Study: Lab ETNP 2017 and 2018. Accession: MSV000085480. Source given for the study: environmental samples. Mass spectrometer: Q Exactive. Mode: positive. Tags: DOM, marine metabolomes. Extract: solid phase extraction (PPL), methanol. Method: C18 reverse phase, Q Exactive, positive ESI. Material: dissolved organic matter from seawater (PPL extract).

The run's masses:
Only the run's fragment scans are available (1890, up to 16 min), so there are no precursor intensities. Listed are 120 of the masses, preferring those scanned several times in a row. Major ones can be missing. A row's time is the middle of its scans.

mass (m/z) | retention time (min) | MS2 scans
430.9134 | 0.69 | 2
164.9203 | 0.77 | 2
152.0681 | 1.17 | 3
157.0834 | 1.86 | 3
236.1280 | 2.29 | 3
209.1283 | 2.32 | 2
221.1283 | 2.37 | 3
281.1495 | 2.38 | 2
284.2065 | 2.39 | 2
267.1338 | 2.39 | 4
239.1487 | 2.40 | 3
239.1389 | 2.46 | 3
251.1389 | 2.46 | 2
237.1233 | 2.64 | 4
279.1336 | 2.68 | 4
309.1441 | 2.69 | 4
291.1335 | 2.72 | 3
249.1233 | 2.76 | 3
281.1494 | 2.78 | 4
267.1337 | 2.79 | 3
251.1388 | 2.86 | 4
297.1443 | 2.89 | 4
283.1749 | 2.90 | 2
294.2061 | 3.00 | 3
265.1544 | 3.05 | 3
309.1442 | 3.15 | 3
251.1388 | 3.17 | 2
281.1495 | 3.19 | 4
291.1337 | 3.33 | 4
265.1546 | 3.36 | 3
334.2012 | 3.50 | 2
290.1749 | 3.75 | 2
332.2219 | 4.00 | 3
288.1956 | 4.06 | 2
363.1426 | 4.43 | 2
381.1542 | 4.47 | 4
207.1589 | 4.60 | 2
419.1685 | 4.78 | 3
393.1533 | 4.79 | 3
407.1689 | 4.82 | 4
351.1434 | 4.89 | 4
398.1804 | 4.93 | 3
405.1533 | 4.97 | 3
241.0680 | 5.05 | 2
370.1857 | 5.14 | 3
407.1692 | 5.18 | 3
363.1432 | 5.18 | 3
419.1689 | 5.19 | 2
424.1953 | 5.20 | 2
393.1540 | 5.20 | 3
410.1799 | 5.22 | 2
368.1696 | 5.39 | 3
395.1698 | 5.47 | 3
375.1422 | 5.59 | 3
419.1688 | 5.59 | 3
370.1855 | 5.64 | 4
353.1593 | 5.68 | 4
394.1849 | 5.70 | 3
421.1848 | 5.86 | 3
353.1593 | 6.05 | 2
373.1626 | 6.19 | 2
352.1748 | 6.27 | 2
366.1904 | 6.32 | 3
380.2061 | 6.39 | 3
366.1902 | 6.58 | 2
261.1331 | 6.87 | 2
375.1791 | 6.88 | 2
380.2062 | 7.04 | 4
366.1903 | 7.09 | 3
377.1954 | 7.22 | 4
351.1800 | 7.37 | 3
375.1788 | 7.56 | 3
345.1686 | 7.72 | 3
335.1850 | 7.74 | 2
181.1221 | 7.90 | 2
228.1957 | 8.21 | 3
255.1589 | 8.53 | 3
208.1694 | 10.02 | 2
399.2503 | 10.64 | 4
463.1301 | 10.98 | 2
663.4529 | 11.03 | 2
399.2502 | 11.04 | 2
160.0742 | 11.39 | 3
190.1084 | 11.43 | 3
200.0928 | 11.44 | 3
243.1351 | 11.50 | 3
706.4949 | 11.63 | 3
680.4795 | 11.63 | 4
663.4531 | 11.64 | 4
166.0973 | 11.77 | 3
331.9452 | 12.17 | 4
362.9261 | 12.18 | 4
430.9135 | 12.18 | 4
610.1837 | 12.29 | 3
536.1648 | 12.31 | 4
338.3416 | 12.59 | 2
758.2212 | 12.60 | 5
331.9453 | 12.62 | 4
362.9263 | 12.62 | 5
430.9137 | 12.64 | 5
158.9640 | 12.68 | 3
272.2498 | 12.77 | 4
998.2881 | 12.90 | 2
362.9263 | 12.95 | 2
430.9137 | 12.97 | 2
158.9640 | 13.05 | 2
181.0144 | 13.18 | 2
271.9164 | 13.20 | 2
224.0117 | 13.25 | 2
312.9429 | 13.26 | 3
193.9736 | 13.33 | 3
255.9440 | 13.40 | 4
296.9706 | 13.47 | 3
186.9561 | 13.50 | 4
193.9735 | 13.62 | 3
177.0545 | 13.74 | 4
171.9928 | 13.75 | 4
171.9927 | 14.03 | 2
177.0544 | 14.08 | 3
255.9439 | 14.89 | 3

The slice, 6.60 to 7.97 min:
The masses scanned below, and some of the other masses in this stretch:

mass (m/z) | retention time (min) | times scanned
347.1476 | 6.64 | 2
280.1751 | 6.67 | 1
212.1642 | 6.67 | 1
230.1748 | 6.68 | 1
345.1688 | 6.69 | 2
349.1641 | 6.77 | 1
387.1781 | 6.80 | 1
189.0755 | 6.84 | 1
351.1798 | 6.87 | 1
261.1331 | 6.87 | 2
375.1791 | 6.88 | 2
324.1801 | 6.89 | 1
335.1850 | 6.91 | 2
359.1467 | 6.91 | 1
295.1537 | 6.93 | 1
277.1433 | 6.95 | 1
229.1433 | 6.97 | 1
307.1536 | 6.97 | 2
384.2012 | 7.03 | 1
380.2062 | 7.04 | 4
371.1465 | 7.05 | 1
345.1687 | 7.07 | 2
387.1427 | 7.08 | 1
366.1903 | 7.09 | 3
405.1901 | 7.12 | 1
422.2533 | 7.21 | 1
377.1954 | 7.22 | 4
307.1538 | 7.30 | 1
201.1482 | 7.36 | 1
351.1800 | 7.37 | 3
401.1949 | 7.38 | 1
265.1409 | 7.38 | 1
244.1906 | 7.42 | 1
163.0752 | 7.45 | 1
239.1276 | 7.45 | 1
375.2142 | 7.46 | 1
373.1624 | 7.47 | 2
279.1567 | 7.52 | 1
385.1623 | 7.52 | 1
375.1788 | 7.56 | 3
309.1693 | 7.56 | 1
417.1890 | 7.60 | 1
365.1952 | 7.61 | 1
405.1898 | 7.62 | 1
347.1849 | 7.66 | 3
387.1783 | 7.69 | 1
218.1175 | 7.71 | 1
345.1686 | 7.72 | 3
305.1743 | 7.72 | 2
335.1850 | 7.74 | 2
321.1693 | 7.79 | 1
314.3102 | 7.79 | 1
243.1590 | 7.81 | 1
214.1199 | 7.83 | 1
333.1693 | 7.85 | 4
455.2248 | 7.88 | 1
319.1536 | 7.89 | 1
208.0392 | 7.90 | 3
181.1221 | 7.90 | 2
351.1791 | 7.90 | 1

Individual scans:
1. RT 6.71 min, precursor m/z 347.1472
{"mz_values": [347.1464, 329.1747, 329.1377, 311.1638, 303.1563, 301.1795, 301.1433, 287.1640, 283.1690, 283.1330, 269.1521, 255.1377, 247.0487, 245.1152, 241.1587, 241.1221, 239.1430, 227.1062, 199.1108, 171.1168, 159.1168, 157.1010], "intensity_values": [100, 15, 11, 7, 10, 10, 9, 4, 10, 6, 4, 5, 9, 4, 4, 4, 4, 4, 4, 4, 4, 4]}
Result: Neutral losses: H2O to 329.1377. Fragments with one fitting formula: 171.1168 C13H15+, 159.1168 C12H15+, 157.1010 C12H13+.

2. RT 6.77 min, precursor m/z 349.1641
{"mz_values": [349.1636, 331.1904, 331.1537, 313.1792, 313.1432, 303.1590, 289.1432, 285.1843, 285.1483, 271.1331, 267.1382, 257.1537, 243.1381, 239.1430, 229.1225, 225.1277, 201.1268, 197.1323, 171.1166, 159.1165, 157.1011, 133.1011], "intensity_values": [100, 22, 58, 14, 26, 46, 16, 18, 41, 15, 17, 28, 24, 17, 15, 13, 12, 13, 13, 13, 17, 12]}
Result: Ion formula C19H25O6+; adduct and structure open.
Fragment ions: 349.1636 = precursor; 331.1537 = C19H23O5+; 313.1432 = C19H21O4+; 303.1590 = C18H23O4+; 289.1432 = C17H21O4+; 285.1483 = C18H21O3+; 271.1331 = C17H19O3+; 267.1382 = C18H19O2+; 257.1537 = C17H21O2+; 243.1381 = C16H19O2+; 239.1430 = C17H19O+; 229.1225 = C15H17O2+; 225.1277 = C16H17O+; 201.1268 = C14H17O+; 197.1323 = C15H17+; 171.1166 = C13H15+; 159.1165 = C12H15+; 157.1011 = C12H13+; 133.1011 = C10H13+

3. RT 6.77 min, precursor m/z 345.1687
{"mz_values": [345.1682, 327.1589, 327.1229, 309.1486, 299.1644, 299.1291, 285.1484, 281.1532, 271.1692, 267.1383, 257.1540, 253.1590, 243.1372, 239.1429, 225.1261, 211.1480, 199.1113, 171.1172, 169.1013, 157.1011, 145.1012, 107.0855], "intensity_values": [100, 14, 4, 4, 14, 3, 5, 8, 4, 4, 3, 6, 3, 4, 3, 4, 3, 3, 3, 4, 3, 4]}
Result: Ion formula C20H25O5+; adduct and structure open.
Fragment ions: 345.1682 = precursor; 327.1589 = C20H23O4+; 309.1486 = C20H21O3+; 299.1644 = C19H23O3+; 285.1484 = C18H21O3+; 281.1532 = C19H21O2+; 271.1692 = C18H23O2+; 267.1383 = C18H19O2+; 257.1540 = C17H21O2+; 253.1590 = C18H21O+; 243.1372 = C16H19O2+; 239.1429 = C17H19O+; 211.1480 = C16H19+; 199.1113 = C14H15O+; 171.1172 = C13H15+; 169.1013 = C13H13+; 157.1011 = C12H13+; 145.1012 = C11H13+; 107.0855 = C8H11+

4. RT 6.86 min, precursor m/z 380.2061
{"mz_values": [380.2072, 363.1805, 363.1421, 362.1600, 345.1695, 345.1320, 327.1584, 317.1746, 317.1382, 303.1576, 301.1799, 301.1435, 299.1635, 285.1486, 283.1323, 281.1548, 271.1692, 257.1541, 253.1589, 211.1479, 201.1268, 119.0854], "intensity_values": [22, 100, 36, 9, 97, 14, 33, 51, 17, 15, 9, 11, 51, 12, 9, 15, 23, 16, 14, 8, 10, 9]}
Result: Ion C20H30NO6+, likely [M+NH4]+ of C20H26O6; structure open.
Fragment ions: 380.2072 = precursor; 363.1805 = C20H27O6+; 345.1695 = C20H25O5+; 327.1584 = C20H23O4+; 317.1746 = C19H25O4+; 317.1382 = C18H21O5+; 301.1799 = C19H25O3+; 301.1435 = C18H21O4+; 299.1635 = C19H23O3+; 285.1486 = C18H21O3+; 283.1323 = C18H19O3+; 271.1692 = C18H23O2+; 257.1541 = C17H21O2+; 253.1589 = C18H21O+; 211.1479 = C16H19+; 201.1268 = C14H17O+; 119.0854 = C9H11+

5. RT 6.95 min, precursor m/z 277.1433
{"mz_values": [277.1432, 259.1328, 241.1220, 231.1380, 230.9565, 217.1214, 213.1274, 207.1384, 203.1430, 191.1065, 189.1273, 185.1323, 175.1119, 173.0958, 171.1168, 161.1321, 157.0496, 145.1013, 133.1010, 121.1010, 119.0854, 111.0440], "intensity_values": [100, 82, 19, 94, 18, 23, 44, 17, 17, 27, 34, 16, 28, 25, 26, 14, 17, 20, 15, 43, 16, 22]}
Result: Ion formula C16H21O4+; adduct and structure open.
Fragment ions: 277.1432 = precursor; 259.1328 = C16H19O3+; 241.1220 = C16H17O2+; 231.1380 = C15H19O2+; 217.1214 = C14H17O2+; 213.1274 = C15H17O+; 207.1384 = C13H19O2+; 203.1430 = C14H19O+; 191.1065 = C12H15O2+; 189.1273 = C13H17O+; 185.1323 = C14H17+; 175.1119 = C12H15O+; 173.0958 = C12H13O+; 171.1168 = C13H15+; 161.1321 = C12H17+; 157.0496 = C7H9O4+; 145.1013 = C11H13+; 133.1010 = C10H13+; 121.1010 = C9H13+; 119.0854 = C9H11+; 111.0440 = C6H7O2+

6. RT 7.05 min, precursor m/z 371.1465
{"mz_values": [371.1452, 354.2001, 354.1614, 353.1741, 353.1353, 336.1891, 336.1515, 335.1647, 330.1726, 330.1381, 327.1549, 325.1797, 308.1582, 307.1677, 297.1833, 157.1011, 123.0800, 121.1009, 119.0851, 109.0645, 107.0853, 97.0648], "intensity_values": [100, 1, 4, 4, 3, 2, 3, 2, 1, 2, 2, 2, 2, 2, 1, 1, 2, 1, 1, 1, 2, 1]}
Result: Ion formula C19H24NaO6+; adduct and structure open.

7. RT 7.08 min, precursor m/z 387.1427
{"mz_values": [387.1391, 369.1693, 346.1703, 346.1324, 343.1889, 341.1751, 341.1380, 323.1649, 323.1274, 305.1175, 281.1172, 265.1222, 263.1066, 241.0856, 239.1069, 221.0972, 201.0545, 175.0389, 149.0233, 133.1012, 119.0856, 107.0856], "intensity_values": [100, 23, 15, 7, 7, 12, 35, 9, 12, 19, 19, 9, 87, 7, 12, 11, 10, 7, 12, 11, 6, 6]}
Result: Candidate ion formulas, none certain: C21H23O7+ 0.80. Top candidate: [M+H]+ of C21H22O7. Under C21H23O7+: fragment formulas: 341.1380 C20H21O5+, 323.1274 C20H19O4+, 305.1175 C20H17O3+, 281.1172 C18H17O3+, 265.1222 C18H17O2+, 263.1066 C18H15O2+, 241.0856 C15H13O3+, 239.1069 C16H15O2+, 201.0545 C12H9O3+, 175.0389 C10H7O3+, 149.0233 C8H5O3+, 133.1012 C10H13+, 119.0856 C9H11+, 107.0856 C8H11+. Neutral losses: CH2O2 to 341.1380, CH2O2 + H2O to 323.1274.

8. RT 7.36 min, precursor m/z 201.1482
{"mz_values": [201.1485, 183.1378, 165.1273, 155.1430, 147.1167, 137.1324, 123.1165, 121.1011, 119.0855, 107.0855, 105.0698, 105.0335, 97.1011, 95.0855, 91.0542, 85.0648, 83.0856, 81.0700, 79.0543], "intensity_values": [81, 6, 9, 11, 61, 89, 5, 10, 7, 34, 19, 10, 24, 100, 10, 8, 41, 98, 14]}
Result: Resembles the [M+H-H2O]+ spectrum of Brassylic acid (O=C(O)CCCCCCCCCCCC(=O)O, m/z 227.1642); the precursor differs by -C2H2. Ion formula C11H21O3+. The scaffold is a hypothesis.
Fragment ions: 201.1485 = precursor; 183.1378 = C11H19O2+; 165.1273 = C11H17O+; 155.1430 = C10H19O+; 147.1167 = C11H15+; 137.1324 = C10H17+; 123.1165 = C9H15+; 121.1011 = C9H13+; 119.0855 = C9H11+; 107.0855 = C8H11+; 105.0698 = C8H9+; 97.1011 = C7H13+; 95.0855 = C7H11+; 91.0542 = C7H7+; 85.0648 = C5H9O+; 83.0856 = C6H11+; 81.0700 = C6H9+; 79.0543 = C6H7+

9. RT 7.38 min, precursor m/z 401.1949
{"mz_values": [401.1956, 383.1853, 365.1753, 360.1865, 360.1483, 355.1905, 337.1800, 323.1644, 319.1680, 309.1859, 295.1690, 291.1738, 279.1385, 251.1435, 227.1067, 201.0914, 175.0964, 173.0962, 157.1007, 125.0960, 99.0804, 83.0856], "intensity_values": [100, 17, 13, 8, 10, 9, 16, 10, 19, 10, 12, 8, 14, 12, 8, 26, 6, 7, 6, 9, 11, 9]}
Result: Ion formula probably C23H29O6+.
Fragment ions: 401.1956 = precursor; 383.1853 = C23H27O5+; 365.1753 = C23H25O4+; 355.1905 = C22H27O4+; 337.1800 = C22H25O3+; 323.1644 = C21H23O3+; 319.1680 = C22H23O2+; 309.1859 = C21H25O2+; 295.1690 = C20H23O2+; 291.1738 = C21H23O+; 279.1385 = C19H19O2+; 251.1435 = C18H19O+; 227.1067 = C15H15O2+; 201.0914 = C13H13O2+; 175.0964 = C8H15O4+; 173.0962 = C12H13O+; 157.1007 = C12H13+; 125.0960 = C8H13O+; 99.0804 = C6H11O+; 83.0856 = C6H11+

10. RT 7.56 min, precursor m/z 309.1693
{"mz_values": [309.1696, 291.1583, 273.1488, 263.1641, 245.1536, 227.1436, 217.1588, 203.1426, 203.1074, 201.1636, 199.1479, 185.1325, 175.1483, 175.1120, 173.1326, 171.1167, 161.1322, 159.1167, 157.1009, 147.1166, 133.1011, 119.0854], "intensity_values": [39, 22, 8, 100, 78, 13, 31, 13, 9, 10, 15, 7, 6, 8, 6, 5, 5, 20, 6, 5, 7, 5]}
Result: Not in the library, but it fragments like a known compound (CC(C(=O)O)=C1CCC2(C)CCC(O)C(C)C2C1=O) offset by +42.0106 = +C2H2O. That gives C17H24O5 ([M+H]+). The scaffold is a hypothesis.
Fragment ions: 309.1696 = precursor; 291.1583 = C17H23O4+; 273.1488 = C17H21O3+; 263.1641 = C16H23O3+; 245.1536 = C16H21O2+; 227.1436 = C16H19O+; 217.1588 = C15H21O+; 203.1426 = C14H19O+; 203.1074 = C13H15O2+; 185.1325 = C14H17+; 175.1483 = C13H19+; 175.1120 = C12H15O+; 161.1322 = C12H17+; 159.1167 = C12H15+; 157.1009 = C12H13+; 147.1166 = C11H15+; 133.1011 = C10H13+; 119.0854 = C9H11+

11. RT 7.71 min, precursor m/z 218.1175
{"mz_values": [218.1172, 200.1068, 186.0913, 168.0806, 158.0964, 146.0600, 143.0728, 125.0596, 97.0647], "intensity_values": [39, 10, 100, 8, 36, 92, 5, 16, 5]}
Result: Ion C13H16NO2+, likely [M+H]+ of C13H15NO2; structure open.
Fragment ions: 218.1172 = precursor; 200.1068 = C13H14NO+; 186.0913 = C12H12NO+; 168.0806 = C12H10N+; 158.0964 = C11H12N+; 146.0600 = C9H8NO+; 125.0596 = C7H9O2+; 97.0647 = C6H9O+

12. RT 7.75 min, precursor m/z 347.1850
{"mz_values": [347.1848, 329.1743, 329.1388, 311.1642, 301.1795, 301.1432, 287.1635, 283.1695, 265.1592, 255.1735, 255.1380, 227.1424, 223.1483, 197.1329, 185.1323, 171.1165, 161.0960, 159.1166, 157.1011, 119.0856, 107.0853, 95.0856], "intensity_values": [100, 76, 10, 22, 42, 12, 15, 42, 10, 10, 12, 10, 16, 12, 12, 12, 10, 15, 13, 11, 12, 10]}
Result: Ion formula C20H27O5+; adduct and structure open.
Fragment ions: 347.1848 = precursor; 329.1743 = C20H25O4+; 311.1642 = C20H23O3+; 301.1795 = C19H25O3+; 301.1432 = C18H21O4+; 287.1635 = C18H23O3+; 283.1695 = C19H23O2+; 265.1592 = C19H21O+; 255.1735 = C18H23O+; 255.1380 = C17H19O2+; 227.1424 = C16H19O+; 223.1483 = C17H19+; 197.1329 = C15H17+; 185.1323 = C14H17+; 171.1165 = C13H15+; 161.0960 = C11H13O+; 159.1166 = C12H15+; 157.1011 = C12H13+; 119.0856 = C9H11+; 107.0853 = C8H11+; 95.0856 = C7H11+

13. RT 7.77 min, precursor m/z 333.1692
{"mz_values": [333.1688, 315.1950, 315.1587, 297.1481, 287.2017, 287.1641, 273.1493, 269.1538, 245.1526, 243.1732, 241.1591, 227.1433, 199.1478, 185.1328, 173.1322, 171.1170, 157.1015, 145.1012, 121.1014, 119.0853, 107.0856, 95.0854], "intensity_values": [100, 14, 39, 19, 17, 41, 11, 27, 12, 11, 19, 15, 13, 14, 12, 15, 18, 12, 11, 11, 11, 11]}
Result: Ion formula C19H25O5+; adduct and structure open.
Fragment ions: 333.1688 = precursor; 315.1587 = C19H23O4+; 297.1481 = C19H21O3+; 287.1641 = C18H23O3+; 273.1493 = C17H21O3+; 269.1538 = C18H21O2+; 245.1526 = C16H21O2+; 241.1591 = C17H21O+; 227.1433 = C16H19O+; 199.1478 = C15H19+; 185.1328 = C14H17+; 173.1322 = C13H17+; 171.1170 = C13H15+; 157.1015 = C12H13+; 145.1012 = C11H13+; 121.1014 = C9H13+; 119.0853 = C9H11+; 107.0856 = C8H11+; 95.0854 = C7H11+

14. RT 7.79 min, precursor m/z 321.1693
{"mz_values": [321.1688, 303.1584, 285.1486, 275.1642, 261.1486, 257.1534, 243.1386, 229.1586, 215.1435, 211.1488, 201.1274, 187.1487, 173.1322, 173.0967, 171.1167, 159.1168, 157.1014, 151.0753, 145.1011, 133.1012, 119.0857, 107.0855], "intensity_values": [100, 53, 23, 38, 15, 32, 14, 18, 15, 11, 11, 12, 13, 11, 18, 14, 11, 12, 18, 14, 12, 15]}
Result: Ion C18H25O5+, likely [M+H]+ of C18H24O5; structure open.
Fragment ions: 321.1688 = precursor; 303.1584 = C18H23O4+; 285.1486 = C18H21O3+; 275.1642 = C17H23O3+; 261.1486 = C16H21O3+; 257.1534 = C17H21O2+; 243.1386 = C16H19O2+; 229.1586 = C16H21O+; 215.1435 = C15H19O+; 211.1488 = C16H19+; 201.1274 = C14H17O+; 187.1487 = C14H19+; 173.1322 = C13H17+; 173.0967 = C12H13O+; 171.1167 = C13H15+; 159.1168 = C12H15+; 157.1014 = C12H13+; 151.0753 = C9H11O2+; 145.1011 = C11H13+; 133.1012 = C10H13+; 119.0857 = C9H11+; 107.0855 = C8H11+

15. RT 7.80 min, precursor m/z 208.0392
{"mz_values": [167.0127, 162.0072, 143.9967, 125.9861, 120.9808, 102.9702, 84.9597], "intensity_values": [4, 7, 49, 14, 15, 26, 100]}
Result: Probably not a sample metabolite as such: calcium adduct ion, CaC7H10N3O2+.

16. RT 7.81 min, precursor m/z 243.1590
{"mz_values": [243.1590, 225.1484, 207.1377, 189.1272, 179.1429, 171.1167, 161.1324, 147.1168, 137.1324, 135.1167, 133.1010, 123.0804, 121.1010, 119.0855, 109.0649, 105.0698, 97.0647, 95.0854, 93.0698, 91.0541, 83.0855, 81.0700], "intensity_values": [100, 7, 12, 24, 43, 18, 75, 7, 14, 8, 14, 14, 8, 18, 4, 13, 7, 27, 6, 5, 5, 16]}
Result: Ion C13H23O4+, likely [M+H]+ of C13H22O4; structure open.
Fragment ions: 243.1590 = precursor; 225.1484 = C13H21O3+; 207.1377 = C13H19O2+; 189.1272 = C13H17O+; 179.1429 = C12H19O+; 171.1167 = C13H15+; 161.1324 = C12H17+; 147.1168 = C11H15+; 137.1324 = C10H17+; 135.1167 = C10H15+; 133.1010 = C10H13+; 123.0804 = C8H11O+; 121.1010 = C9H13+; 119.0855 = C9H11+; 109.0649 = C7H9O+; 105.0698 = C8H9+; 97.0647 = C6H9O+; 95.0854 = C7H11+; 93.0698 = C7H9+; 91.0541 = C7H7+; 83.0855 = C6H11+; 81.0700 = C6H9+

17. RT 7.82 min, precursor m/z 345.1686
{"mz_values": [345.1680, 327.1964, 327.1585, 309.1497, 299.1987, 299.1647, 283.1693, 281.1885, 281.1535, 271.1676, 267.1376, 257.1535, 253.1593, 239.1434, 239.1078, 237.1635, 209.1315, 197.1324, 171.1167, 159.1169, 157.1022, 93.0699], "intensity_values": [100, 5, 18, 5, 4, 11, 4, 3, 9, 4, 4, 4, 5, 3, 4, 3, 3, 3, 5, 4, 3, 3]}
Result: Ion formula C20H25O5+; adduct and structure open.
Fragment ions: 345.1680 = precursor; 327.1585 = C20H23O4+; 299.1647 = C19H23O3+; 283.1693 = C19H23O2+; 281.1535 = C19H21O2+; 267.1376 = C18H19O2+; 257.1535 = C17H21O2+; 253.1593 = C18H21O+; 239.1434 = C17H19O+; 237.1635 = C18H21+; 209.1315 = C16H17+; 197.1324 = C15H17+; 171.1167 = C13H15+; 159.1169 = C12H15+; 93.0699 = C7H9+
Chance of each structure for C20H24O5 [M+H]+: CC(C)C1CC2OC23C2(C)CCC4=C(COC4=O)C2CC2OC23C1=O 8%; CC(C)C12CC34CC(O3)C3C5=C(CCC3(C)C43OC3C1O2)C(=O)OC5 7%; CC1CC2(C)C(CC3OC34C(C)C3(C)OC3C3OC324)C2=C1C(=O)OC2 6%; CC(C)C1=CC2OC23C(O)C(CC2C4=C(CCC23C)C(=O)OC4)C1=O 5%; not listed 74%

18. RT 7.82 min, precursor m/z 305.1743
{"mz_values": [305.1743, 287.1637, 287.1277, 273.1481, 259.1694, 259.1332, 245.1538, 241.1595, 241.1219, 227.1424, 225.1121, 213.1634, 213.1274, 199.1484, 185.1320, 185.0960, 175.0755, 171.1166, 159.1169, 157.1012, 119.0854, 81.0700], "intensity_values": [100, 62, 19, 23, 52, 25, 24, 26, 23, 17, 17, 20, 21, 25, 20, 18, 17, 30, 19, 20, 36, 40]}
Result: Ion formula C18H25O4+; adduct and structure open.
Fragment ions: 305.1743 = precursor; 287.1637 = C18H23O3+; 273.1481 = C17H21O3+; 259.1694 = C17H23O2+; 259.1332 = C16H19O3+; 245.1538 = C16H21O2+; 241.1595 = C17H21O+; 241.1219 = C16H17O2+; 227.1424 = C16H19O+; 225.1121 = C12H17O4+; 213.1634 = C16H21+; 213.1274 = C15H17O+; 199.1484 = C15H19+; 185.1320 = C14H17+; 185.0960 = C13H13O+; 175.0755 = C11H11O2+; 171.1166 = C13H15+; 159.1169 = C12H15+; 157.1012 = C12H13+; 119.0854 = C9H11+; 81.0700 = C6H9+
Chance of each structure for C18H24O4 [M+H]+: C=C1CCC(C2CC(=O)OC2=O)C(=O)CCC2C1CC2(C)C 10%; not listed 90%

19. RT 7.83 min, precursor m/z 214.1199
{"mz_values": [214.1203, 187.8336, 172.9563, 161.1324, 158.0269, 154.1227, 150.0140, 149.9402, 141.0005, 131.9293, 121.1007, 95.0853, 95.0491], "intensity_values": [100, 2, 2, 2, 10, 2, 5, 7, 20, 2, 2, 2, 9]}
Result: Ion formula C12H17NNaO+; adduct and structure open. This ion alone may not settle the call.

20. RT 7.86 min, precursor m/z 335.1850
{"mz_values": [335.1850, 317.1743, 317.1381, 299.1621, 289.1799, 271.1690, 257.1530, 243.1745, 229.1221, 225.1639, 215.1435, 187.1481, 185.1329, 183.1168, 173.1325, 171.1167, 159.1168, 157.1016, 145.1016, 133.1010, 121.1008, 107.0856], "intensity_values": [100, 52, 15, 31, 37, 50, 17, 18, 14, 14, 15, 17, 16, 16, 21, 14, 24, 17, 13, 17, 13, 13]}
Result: Ion formula C19H27O5+; adduct and structure open.
Fragment ions: 335.1850 = precursor; 317.1743 = C19H25O4+; 289.1799 = C18H25O3+; 271.1690 = C18H23O2+; 257.1530 = C17H21O2+; 243.1745 = C17H23O+; 229.1221 = C15H17O2+; 225.1639 = C17H21+; 215.1435 = C15H19O+; 187.1481 = C14H19+; 185.1329 = C14H17+; 183.1168 = C14H15+; 173.1325 = C13H17+; 171.1167 = C13H15+; 159.1168 = C12H15+; 157.1016 = C12H13+; 145.1016 = C11H13+; 133.1010 = C10H13+; 121.1008 = C9H13+; 107.0856 = C8H11+

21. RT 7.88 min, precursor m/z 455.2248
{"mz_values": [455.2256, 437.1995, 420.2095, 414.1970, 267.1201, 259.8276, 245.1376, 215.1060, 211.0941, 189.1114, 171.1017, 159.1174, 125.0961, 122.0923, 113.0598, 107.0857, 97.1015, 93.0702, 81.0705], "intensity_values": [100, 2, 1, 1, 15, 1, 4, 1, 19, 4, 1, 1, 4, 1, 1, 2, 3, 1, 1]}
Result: Ion formula probably C21H36NaO9+.
Fragment ions: 455.2256 = precursor; 267.1201 = C12H20NaO5+; 245.1376 = C12H21O5+; 215.1060 = C14H15O2+; 211.0941 = C9H16NaO4+; 189.1114 = C9H17O4+; 171.1017 = C9H15O3+; 159.1174 = C12H15+; 125.0961 = C8H13O+; 113.0598 = C6H9O2+; 107.0857 = C8H11+; 97.1015 = C7H13+; 93.0702 = C7H9+; 81.0705 = C6H9+

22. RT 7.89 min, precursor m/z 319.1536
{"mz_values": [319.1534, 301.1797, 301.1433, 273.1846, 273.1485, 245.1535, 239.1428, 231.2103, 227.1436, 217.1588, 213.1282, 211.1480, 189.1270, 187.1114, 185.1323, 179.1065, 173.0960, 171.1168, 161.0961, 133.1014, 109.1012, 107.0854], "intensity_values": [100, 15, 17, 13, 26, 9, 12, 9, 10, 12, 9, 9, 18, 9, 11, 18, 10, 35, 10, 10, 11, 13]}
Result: Ion formula C18H23O5+; adduct and structure open.
Fragment ions: 319.1534 = precursor; 301.1433 = C18H21O4+; 273.1485 = C17H21O3+; 245.1535 = C16H21O2+; 239.1428 = C17H19O+; 227.1436 = C16H19O+; 217.1588 = C15H21O+; 213.1282 = C15H17O+; 211.1480 = C16H19+; 189.1270 = C13H17O+; 187.1114 = C13H15O+; 185.1323 = C14H17+; 179.1065 = C11H15O2+; 173.0960 = C12H13O+; 171.1168 = C13H15+; 161.0961 = C11H13O+; 133.1014 = C10H13+; 109.1012 = C8H13+; 107.0854 = C8H11+

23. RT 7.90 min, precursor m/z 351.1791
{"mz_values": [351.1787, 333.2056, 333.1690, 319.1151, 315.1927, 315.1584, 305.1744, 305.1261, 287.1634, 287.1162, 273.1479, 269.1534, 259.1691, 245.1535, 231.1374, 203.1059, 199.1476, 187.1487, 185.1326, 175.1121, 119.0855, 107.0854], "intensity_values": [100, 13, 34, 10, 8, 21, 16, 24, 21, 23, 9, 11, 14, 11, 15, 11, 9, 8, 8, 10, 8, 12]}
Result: Ion formula probably C19H27O6+. A better scan would help confirm this.
Fragment ions: 351.1787 = precursor; 333.1690 = C19H25O5+; 315.1584 = C19H23O4+; 305.1744 = C18H25O4+; 287.1634 = C18H23O3+; 273.1479 = C17H21O3+; 269.1534 = C18H21O2+; 259.1691 = C17H23O2+; 245.1535 = C16H21O2+; 231.1374 = C15H19O2+; 203.1059 = C13H15O2+; 199.1476 = C15H19+; 187.1487 = C14H19+; 185.1326 = C14H17+; 175.1121 = C12H15O+; 119.0855 = C9H11+; 107.0854 = C8H11+

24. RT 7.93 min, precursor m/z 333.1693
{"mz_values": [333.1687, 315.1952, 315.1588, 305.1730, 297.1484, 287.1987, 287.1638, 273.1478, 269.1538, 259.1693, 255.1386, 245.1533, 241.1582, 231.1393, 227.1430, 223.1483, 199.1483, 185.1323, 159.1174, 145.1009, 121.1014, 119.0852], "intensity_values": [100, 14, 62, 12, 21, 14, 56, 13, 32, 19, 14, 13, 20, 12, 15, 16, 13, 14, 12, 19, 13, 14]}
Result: Ion formula C19H25O5+; adduct and structure open.
Fragment ions: 333.1687 = precursor; 315.1588 = C19H23O4+; 297.1484 = C19H21O3+; 287.1638 = C18H23O3+; 273.1478 = C17H21O3+; 269.1538 = C18H21O2+; 259.1693 = C17H23O2+; 255.1386 = C17H19O2+; 245.1533 = C16H21O2+; 241.1582 = C17H21O+; 227.1430 = C16H19O+; 223.1483 = C17H19+; 199.1483 = C15H19+; 185.1323 = C14H17+; 159.1174 = C12H15+; 145.1009 = C11H13+; 121.1014 = C9H13+; 119.0852 = C9H11+

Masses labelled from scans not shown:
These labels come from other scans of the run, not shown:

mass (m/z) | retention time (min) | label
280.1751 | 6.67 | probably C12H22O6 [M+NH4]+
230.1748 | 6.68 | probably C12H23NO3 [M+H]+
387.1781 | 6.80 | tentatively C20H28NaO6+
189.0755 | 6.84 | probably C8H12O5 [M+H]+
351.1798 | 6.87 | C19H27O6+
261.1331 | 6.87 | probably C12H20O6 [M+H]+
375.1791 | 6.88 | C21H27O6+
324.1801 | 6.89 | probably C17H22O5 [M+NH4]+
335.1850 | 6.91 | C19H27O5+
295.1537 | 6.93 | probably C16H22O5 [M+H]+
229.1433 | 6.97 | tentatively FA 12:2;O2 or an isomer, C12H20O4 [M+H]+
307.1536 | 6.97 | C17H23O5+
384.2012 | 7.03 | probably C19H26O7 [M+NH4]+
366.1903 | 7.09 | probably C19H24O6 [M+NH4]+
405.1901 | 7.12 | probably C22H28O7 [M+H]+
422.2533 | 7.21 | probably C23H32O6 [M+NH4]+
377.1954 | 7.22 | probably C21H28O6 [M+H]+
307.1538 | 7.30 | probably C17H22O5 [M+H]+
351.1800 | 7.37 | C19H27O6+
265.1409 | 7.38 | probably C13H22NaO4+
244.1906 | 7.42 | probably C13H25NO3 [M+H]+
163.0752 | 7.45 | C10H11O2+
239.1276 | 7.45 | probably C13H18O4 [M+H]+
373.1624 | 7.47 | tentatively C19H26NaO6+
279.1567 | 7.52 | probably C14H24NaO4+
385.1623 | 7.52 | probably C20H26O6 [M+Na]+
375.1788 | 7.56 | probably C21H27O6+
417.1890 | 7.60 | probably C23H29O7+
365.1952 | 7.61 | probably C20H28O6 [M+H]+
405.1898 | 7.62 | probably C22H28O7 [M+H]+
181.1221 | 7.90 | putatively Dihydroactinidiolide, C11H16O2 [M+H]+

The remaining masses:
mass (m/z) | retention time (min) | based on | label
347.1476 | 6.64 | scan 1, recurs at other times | unlabelled (perhaps background, or a peak's tail)
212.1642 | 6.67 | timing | probably [M+H-H2O]+ of the molecule that gives 230.1748 (C12H23NO3)
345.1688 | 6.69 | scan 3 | C20H25O5+
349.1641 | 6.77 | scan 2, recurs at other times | C19H25O6+ (perhaps background, or a peak's tail)
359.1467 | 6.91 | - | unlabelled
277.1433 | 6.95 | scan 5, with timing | probably [M+H-H2O]+ of the molecule that gives 295.1537 (C16H22O5)
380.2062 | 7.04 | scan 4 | probably C20H26O6 [M+NH4]+
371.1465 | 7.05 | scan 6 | probably C19H24NaO6+
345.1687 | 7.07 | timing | probably [M+H-H2O]+ of the molecule that gives 380.2062 (C20H26O6)
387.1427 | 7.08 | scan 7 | unlabelled
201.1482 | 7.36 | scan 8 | C11H21O3+
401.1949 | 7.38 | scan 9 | tentatively C23H29O6+
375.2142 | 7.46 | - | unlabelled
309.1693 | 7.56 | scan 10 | probably C17H24O5 [M+H]+
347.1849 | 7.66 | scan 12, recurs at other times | C20H27O5+ (perhaps background, or a peak's tail)
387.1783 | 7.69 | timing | probably [M+Na]+ of the molecule that gives 365.1952 (C20H28O6)
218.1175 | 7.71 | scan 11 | probably C13H15NO2 [M+H]+
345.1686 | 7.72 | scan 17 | C20H25O5+
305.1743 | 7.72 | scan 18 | C18H25O4+
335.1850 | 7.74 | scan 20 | C19H27O5+
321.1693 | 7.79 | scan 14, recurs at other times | probably C18H24O5 [M+H]+ (perhaps background, or a peak's tail)
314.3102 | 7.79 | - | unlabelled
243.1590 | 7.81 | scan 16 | probably C13H22O4 [M+H]+
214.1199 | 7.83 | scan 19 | probably C12H17NNaO+
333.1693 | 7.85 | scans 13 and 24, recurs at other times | C19H25O5+ (perhaps background, or a peak's tail)
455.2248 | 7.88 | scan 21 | tentatively C21H36NaO9+
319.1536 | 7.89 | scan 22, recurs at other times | C18H23O5+ (perhaps background, or a peak's tail)
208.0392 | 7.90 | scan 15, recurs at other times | probably a calcium adduct ion (perhaps background, or a peak's tail)
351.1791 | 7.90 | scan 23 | tentatively C19H27O6+

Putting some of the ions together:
- At 6.68 min, 2 masses probably come from one molecule, C12H23NO3: 230.1748 [M+H]+ and 212.1642 [M+H-H2O]+.
- At 6.93 min, 2 masses probably come from one molecule, C16H22O5: 295.1537 [M+H]+ and 277.1433 [M+H-H2O]+.
- At 7.04 min, 2 masses probably come from one molecule, C20H26O6: 380.2062 [M+NH4]+ and 345.1687 [M+H-H2O]+.
- At 7.61 min, 2 masses probably come from one molecule, C20H28O6: 365.1952 [M+H]+ and 387.1783 [M+Na]+.